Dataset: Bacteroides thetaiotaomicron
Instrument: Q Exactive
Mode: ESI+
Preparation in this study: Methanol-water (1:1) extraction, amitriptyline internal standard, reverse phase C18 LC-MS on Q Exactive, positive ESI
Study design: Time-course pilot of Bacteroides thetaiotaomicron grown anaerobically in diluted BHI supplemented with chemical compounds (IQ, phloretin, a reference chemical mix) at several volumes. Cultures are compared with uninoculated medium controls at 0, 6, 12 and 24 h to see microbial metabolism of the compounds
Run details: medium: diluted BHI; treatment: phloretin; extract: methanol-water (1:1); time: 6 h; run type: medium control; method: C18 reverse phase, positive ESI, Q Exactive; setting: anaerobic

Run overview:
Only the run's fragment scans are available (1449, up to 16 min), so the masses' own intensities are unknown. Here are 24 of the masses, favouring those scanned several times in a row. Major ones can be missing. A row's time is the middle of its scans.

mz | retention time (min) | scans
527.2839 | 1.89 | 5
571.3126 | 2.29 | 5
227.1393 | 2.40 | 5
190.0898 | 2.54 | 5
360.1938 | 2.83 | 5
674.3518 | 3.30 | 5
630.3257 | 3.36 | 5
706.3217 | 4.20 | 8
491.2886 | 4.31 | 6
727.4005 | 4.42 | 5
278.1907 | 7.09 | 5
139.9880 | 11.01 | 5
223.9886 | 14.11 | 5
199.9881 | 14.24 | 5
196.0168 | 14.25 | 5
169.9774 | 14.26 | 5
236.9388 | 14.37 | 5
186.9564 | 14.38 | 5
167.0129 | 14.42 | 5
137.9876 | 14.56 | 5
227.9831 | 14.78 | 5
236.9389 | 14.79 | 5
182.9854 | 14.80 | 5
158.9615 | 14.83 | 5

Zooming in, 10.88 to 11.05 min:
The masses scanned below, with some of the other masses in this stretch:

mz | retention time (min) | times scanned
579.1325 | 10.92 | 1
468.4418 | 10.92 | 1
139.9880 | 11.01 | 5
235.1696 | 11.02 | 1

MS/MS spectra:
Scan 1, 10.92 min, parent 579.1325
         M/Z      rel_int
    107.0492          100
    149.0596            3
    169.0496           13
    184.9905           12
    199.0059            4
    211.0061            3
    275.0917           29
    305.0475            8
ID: Tentative composition C30H27O10S+. Estimated probability 0.74.
Fragment ions: 305.0475 C15H13O5S+ | 275.0917 C15H15O5+ | 184.9905 C7H5O4S+ | 169.0496 C8H9O4+ | 107.0492 C7H7O+

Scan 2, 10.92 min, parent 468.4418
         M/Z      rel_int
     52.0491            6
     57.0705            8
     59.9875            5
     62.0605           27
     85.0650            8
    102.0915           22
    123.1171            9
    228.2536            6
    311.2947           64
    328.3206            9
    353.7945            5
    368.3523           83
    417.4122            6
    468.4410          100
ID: Likely CCCCCCCCCCCCCCCCCC(=O)OCCN1C(C)(C)CC(O)CC1(C)C or a close isomer (C29H57NO3, [M+H]+). Estimated probability 0.71. Class: Fatty Acyls.
Fragment ions: 468.4410 C29H58NO3+ (precursor) | 368.3523 C23H46NO2+ | 328.3206 C20H42NO2+ | 311.2947 C20H39O2+ | 123.1171 C9H15+ | 102.0915 C5H12NO+ | 85.0650 C5H9O+ | 62.0605 C2H8NO+ | 57.0705 C4H9+

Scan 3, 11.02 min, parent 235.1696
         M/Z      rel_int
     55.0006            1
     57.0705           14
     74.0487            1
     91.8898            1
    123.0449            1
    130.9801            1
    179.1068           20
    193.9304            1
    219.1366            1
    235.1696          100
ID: Likely 3,5-Ditert-butyl-4-hydroxybenzaldehyde, CC(C)(C)c1cc(C=O)cc(C(C)(C)C)c1O (C15H22O2, [M+H]+). Estimated probability 0.88.
Fragment ions: 235.1696 C15H23O2+ (precursor) | 179.1068 C11H15O2+ | 57.0705 C4H9+
Candidates for C15H22O2 [M+H]+, with the chance of each: 0.88 3,5-Ditert-butyl-4-hydroxybenzaldehyde, CC(C)(C)c1cc(C=O)cc(C(C)(C)C)c1O | 0.06 3,5-Di-tert-butylsalicylaldehyde, CC(C)(C)c1cc(C=O)c(O)c(C(C)(C)C)c1 | 0.06 other

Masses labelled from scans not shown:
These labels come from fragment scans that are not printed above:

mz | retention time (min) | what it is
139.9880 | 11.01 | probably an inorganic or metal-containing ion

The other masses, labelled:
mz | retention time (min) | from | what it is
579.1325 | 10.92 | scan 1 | tentatively C30H27O10S+
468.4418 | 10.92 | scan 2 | likely CCCCCCCCCCCCCCCCCC(=O)OCCN1C(C)(C)CC(O)CC1(C)C or an isomer, C29H57NO3 [M+H]+, usually a lab contaminant
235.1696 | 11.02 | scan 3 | likely 3,5-Ditert-butyl-4-hydroxybenzaldehyde, C15H22O2 [M+H]+, usually a lab contaminant